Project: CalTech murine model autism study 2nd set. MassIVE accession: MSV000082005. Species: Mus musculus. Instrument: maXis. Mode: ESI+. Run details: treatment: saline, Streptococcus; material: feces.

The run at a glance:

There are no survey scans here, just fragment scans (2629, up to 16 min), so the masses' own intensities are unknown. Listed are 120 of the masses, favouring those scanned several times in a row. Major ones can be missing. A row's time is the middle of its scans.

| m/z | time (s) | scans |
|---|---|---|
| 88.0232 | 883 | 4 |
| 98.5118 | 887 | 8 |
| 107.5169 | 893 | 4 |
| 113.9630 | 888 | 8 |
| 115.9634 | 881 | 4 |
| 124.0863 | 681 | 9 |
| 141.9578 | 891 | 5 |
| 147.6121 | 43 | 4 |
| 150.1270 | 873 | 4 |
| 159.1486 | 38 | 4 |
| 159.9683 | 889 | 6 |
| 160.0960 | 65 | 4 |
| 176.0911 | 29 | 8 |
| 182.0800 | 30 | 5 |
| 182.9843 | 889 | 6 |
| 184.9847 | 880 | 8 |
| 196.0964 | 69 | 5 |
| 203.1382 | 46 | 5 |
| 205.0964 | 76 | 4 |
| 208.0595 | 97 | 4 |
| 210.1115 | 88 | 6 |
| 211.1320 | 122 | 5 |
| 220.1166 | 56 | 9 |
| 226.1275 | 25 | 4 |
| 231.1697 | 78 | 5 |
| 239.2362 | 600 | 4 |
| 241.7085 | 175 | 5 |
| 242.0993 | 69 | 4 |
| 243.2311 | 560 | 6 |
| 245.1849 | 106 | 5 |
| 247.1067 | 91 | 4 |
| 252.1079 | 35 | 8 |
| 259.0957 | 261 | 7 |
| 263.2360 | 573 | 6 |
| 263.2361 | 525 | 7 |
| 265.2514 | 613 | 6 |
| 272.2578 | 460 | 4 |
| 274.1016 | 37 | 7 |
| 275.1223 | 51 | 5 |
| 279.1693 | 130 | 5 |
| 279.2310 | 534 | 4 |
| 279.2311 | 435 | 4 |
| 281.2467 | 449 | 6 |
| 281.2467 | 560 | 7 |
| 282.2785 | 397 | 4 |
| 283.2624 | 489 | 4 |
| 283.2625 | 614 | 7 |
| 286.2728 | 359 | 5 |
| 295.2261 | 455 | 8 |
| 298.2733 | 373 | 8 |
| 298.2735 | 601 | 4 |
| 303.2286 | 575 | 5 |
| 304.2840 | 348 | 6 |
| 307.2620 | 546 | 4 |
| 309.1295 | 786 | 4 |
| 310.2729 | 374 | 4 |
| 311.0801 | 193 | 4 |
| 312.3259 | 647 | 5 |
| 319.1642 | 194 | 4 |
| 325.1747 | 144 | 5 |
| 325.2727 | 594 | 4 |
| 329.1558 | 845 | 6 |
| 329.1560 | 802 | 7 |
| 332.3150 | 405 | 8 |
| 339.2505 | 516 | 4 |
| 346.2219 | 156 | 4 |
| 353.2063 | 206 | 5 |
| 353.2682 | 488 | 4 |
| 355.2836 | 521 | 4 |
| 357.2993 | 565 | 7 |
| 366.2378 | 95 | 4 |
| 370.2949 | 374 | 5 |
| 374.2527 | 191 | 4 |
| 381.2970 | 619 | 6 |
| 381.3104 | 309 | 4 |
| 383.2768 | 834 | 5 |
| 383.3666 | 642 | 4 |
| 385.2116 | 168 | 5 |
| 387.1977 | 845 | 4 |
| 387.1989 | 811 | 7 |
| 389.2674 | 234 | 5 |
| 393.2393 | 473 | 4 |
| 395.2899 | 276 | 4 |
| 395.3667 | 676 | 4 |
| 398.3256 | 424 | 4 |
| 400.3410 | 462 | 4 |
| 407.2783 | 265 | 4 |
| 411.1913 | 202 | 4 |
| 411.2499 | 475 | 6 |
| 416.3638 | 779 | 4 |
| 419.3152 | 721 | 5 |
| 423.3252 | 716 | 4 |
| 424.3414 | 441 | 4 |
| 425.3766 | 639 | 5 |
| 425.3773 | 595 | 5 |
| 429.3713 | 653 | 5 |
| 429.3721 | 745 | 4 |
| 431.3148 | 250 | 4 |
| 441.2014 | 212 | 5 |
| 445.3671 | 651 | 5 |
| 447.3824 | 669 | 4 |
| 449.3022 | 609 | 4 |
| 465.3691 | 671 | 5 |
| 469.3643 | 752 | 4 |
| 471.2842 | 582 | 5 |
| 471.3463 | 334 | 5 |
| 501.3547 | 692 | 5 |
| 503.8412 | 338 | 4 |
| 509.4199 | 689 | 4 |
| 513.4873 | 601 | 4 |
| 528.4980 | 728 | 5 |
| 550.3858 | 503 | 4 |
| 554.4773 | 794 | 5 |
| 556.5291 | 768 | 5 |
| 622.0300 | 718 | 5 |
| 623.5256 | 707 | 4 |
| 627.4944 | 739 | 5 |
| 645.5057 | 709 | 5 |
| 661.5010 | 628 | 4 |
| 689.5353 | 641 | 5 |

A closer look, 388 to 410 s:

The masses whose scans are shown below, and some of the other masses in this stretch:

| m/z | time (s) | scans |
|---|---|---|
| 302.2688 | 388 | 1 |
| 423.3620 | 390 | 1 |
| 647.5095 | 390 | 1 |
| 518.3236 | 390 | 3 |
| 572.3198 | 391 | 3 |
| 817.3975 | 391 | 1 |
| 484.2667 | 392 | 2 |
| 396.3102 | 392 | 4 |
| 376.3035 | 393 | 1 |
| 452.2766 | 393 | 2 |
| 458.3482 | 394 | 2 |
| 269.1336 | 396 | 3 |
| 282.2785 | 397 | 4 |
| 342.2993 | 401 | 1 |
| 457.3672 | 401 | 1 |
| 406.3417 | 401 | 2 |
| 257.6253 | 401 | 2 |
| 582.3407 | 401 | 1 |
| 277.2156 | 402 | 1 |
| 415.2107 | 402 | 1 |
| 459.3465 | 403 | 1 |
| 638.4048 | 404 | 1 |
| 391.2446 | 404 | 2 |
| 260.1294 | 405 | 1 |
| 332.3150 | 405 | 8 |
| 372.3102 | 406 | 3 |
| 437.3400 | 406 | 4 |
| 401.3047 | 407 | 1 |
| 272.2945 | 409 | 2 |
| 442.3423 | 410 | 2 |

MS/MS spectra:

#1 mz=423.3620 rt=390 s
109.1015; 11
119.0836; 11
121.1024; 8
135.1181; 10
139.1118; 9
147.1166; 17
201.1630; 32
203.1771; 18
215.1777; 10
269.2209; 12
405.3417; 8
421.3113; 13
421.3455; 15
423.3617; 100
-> Ion formula probably C30H47O+.

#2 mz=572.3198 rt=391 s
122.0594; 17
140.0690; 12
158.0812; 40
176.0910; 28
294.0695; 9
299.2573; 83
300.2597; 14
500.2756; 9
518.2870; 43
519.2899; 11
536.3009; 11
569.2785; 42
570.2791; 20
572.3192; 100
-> Neutral losses: 3 H2O to 518.2870. Low-mass fragments fit 158.0812 C7H12NO3+.

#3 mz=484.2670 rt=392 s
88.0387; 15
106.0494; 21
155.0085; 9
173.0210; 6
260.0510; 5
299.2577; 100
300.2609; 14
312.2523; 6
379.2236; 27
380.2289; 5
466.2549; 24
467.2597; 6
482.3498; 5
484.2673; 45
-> Tentatively the lipid LPS 15:0 (C21H42NO9P, [M+H]+). (p = 0.54).
Annotated peaks:
- 88.0387: C3H6NO2+
- 106.0494: C3H8NO3+
- 173.0210: C3H10O6P+
- 260.0510: C6H15NO8P+
- 299.2577: C18H35O3+
- 312.2523: C18H34NO3+
- 379.2236: C18H36O6P+
- 466.2549: C21H41NO8P+ loss of H2O
- 484.2673: C21H43NO9P+ precursor

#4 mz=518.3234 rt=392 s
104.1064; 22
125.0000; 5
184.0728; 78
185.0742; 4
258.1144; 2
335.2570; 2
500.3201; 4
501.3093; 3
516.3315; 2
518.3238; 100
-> [M+H]+ of LPC 18:3, C26H48NO7P (rule-based lipid annotation).
Annotated peaks:
- 104.1064: C5H14NO+
- 125.0000: C2H6O4P+
- 184.0728: C5H15NO4P+
- 518.3238: C26H49NO7P+ precursor

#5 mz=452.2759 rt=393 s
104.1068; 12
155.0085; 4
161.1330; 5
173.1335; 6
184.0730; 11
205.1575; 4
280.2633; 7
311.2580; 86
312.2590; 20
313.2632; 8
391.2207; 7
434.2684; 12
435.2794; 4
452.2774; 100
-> Ion formula C21H43NO7P+; adduct and structure open. (p = 0.99). Class: Glycerophospholipids.
Annotated peaks:
- 104.1068: C5H14NO+
- 184.0730: C5H15NO4P+
- 205.1575: C14H21O+
- 280.2633: C18H34NO+
- 311.2580: C19H35O3+
- 452.2774: C21H43NO7P+ precursor

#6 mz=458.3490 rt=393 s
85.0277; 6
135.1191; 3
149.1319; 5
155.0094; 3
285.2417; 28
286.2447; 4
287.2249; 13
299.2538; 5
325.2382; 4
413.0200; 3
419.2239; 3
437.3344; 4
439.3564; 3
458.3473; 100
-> Low-mass fragments fit 149.1319 C11H17+, 85.0277 C4H5O2+.

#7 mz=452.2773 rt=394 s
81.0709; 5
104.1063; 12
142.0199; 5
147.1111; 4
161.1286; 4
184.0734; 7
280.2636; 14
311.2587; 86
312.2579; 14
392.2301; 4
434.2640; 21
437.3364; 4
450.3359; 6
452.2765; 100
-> Ion formula probably C21H43NO7P+.

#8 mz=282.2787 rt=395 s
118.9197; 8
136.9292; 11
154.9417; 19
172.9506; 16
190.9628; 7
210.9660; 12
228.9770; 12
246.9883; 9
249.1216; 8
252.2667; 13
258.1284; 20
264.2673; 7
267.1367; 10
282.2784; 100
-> Ion formula probably C18H36NO+. A better scan would help confirm this.

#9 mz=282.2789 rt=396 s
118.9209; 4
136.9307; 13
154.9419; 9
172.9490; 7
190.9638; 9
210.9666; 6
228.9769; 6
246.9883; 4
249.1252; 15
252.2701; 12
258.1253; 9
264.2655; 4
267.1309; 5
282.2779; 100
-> Ion formula probably C18H36NO+. A better scan would help confirm this.

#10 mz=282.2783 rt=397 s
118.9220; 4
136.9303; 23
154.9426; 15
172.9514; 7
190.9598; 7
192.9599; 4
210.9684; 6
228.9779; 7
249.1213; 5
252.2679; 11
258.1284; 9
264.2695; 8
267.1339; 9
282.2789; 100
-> Ion formula probably C18H36NO+. A better scan would help confirm this.

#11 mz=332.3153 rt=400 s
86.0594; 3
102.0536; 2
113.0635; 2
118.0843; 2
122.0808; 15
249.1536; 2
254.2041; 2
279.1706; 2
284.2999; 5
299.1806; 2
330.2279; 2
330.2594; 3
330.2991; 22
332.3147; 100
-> Ion formula probably C19H42NO3+.

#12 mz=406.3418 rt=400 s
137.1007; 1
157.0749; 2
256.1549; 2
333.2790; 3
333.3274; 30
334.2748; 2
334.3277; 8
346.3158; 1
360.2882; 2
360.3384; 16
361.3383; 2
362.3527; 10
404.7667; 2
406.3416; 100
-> Ion formula probably C24H44N3O2+. A better scan would help confirm this.

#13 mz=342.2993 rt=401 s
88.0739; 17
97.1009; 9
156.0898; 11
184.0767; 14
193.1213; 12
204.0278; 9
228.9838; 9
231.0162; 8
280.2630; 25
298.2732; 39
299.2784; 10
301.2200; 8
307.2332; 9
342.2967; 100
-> Low-mass fragments fit 97.1009 C7H13+.

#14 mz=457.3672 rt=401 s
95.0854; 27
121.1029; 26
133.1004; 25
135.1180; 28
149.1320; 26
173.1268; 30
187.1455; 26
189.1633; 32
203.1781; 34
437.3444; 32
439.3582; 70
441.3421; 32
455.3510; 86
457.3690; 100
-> Low-mass fragments fit 149.1320 C11H17+, 133.1004 C10H13+, 95.0854 C7H11+.

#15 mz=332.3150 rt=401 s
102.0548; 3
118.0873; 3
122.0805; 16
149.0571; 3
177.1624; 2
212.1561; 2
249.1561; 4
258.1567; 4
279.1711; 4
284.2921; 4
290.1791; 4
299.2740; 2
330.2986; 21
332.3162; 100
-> Ion formula probably C19H42NO3+.

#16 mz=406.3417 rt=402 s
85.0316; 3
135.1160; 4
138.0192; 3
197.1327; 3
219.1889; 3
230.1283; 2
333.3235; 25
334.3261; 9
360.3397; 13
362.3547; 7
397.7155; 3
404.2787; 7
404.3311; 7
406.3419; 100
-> Ion formula C24H44N3O2+; adduct and structure open. A better scan would help confirm this.

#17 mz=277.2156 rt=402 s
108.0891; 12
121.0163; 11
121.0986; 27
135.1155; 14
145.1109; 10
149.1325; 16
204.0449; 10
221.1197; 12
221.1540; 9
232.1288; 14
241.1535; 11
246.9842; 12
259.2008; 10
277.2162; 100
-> Ion formula probably C18H29O2+.

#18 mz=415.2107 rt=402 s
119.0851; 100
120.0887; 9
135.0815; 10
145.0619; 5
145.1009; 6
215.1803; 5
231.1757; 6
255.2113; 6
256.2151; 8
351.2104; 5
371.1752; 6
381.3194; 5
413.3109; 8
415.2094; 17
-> C24H31O6+; most likely C24H30O6 as [M+H]+. No structure assigned. (p = 0.73).
Annotated peaks:
- 119.0851: C9H11+
- 145.1009: C11H13+
- 415.2094: C24H31O6+ precursor

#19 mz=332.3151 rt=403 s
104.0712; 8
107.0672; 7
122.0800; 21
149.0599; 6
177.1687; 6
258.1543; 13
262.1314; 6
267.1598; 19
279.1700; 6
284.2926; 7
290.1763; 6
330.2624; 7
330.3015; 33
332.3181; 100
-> Low-mass fragments fit 122.0800 C4H12NO3+.

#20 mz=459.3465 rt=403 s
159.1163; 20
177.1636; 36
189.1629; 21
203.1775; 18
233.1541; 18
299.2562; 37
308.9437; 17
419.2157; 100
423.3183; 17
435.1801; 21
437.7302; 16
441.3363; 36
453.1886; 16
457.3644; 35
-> Ion formula probably C29H47O4+.

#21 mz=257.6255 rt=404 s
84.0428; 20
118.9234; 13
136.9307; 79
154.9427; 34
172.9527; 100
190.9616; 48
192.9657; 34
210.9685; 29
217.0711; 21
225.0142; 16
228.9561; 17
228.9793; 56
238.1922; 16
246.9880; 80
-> Likely inorganic or metal-containing ion. (p = 0.65)

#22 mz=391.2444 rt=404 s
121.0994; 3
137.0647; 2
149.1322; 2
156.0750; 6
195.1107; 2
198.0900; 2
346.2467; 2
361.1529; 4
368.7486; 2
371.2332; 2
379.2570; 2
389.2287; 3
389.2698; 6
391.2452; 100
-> Low-mass fragments fit 149.1322 C11H17+.

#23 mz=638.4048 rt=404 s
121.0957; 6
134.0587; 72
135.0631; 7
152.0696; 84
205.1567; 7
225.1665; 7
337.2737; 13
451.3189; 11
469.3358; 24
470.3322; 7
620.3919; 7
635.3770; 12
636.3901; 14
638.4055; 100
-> C38H56NO7+; most likely C38H55NO7 as [M+H]+. No structure assigned. (p = 0.71).
Candidates for C38H55NO7 [M+H]+, with the chance of each:
- 14% CNc1ccccc1C(=O)OC1CC2(C)C(O)CC3(C)C(C(=O)CC4C5(C)CCC(O)C(C)(CO)C5CCC43C)C2CC1(C)C=O
- 3% CNc1ccccc1C(=O)OC1CC2(C)C(O)CC3(C)C4(C)CCC5C(C)(CO)C(O)CCC5(C)C4CC4OC43C2CC1(C)C=O
- 83% not listed
Annotated peaks:
- 134.0587: C8H8NO+
- 152.0696: C8H10NO2+
- 337.2737: C21H37O3+
- 451.3189: C30H43O3+
- 469.3358: C26H47NO6+•
- 620.3919: C38H54NO6+ loss of H2O
- 638.4055: C38H56NO7+ precursor

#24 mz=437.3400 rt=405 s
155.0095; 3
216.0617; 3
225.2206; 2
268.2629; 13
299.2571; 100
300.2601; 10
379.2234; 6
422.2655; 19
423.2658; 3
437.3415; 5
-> Ion formula probably C30H45O2+. A better scan would help confirm this. Much of the strong signal is not assigned to this ion.

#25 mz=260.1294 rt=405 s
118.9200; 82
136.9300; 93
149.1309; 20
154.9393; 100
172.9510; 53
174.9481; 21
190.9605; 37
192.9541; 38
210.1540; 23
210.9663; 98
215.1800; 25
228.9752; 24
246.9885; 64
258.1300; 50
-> Likely inorganic or metal-containing ion. A better scan would help confirm this. (p = 0.78)

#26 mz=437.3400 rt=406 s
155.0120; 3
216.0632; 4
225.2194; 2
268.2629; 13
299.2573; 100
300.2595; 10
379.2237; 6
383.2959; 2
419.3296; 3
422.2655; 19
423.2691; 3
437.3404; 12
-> Ion formula probably C30H45O2+. A better scan would help confirm this. Much of the strong signal is not assigned to this ion.

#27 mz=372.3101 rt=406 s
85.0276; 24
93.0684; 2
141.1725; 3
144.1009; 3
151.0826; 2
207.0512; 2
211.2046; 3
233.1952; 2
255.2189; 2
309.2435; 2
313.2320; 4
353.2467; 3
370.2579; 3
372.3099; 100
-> Ion formula C21H42NO4+; adduct and structure open. (p = 0.99).
Annotated peaks:
- 85.0276: C4H5O2+
- 144.1009: C7H14NO2+
- 211.2046: C14H27O+
- 372.3099: C21H42NO4+ precursor

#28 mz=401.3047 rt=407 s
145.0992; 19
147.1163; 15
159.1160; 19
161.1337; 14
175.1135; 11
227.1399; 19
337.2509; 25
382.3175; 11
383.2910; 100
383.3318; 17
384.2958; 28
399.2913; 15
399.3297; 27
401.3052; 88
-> Ion formula C26H41O3+; adduct and structure open.

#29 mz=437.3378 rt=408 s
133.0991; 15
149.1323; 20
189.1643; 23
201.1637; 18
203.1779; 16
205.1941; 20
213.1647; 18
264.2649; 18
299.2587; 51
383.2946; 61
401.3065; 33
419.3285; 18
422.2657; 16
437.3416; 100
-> Ion formula probably C30H45O2+. A better scan would help confirm this. (p = 0.87).
Annotated peaks:
- 149.1323: C11H17+
- 201.1637: C15H21+
- 203.1779: C15H23+
- 205.1941: C15H25+
- 383.2946: C26H39O2+ loss of C4H6
- 419.3285: C30H43O+ loss of H2O
- 437.3416: C30H45O2+ precursor

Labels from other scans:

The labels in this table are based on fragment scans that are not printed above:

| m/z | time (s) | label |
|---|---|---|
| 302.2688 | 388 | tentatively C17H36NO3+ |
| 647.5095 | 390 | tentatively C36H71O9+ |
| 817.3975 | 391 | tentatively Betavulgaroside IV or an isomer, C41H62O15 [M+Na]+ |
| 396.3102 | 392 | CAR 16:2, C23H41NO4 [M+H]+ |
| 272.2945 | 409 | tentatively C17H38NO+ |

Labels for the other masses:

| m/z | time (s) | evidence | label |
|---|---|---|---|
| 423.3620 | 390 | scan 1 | tentatively C30H47O+ |
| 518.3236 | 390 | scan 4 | LPC 18:3, C26H48NO7P [M+H]+ |
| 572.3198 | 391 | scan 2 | unassigned |
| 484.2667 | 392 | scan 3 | tentatively LPS 15:0, C21H42NO9P [M+H]+ |
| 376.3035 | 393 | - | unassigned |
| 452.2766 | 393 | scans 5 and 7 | C21H43NO7P+ |
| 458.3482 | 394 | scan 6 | unassigned |
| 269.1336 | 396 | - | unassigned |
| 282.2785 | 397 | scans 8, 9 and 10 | tentatively C18H36NO+ |
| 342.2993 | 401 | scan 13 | unassigned |
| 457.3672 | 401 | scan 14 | unassigned |
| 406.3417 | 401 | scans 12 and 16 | tentatively C24H44N3O2+ |
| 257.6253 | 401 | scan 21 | probably an inorganic or metal-containing ion |
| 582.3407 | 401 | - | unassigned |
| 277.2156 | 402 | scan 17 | tentatively C18H29O2+ |
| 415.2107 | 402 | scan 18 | probably C24H30O6 [M+H]+ |
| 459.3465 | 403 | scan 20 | tentatively C29H47O4+ |
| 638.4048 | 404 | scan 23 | probably C38H55NO7 [M+H]+ |
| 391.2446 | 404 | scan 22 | unassigned |
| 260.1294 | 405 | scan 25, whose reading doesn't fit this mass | unassigned |
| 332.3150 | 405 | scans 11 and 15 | tentatively C19H42NO3+ |
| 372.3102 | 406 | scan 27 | C21H42NO4+ |
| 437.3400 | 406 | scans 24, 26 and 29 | tentatively C30H45O2+ (the spectrum may be mixed) |
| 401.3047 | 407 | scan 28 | probably C26H41O3+ |
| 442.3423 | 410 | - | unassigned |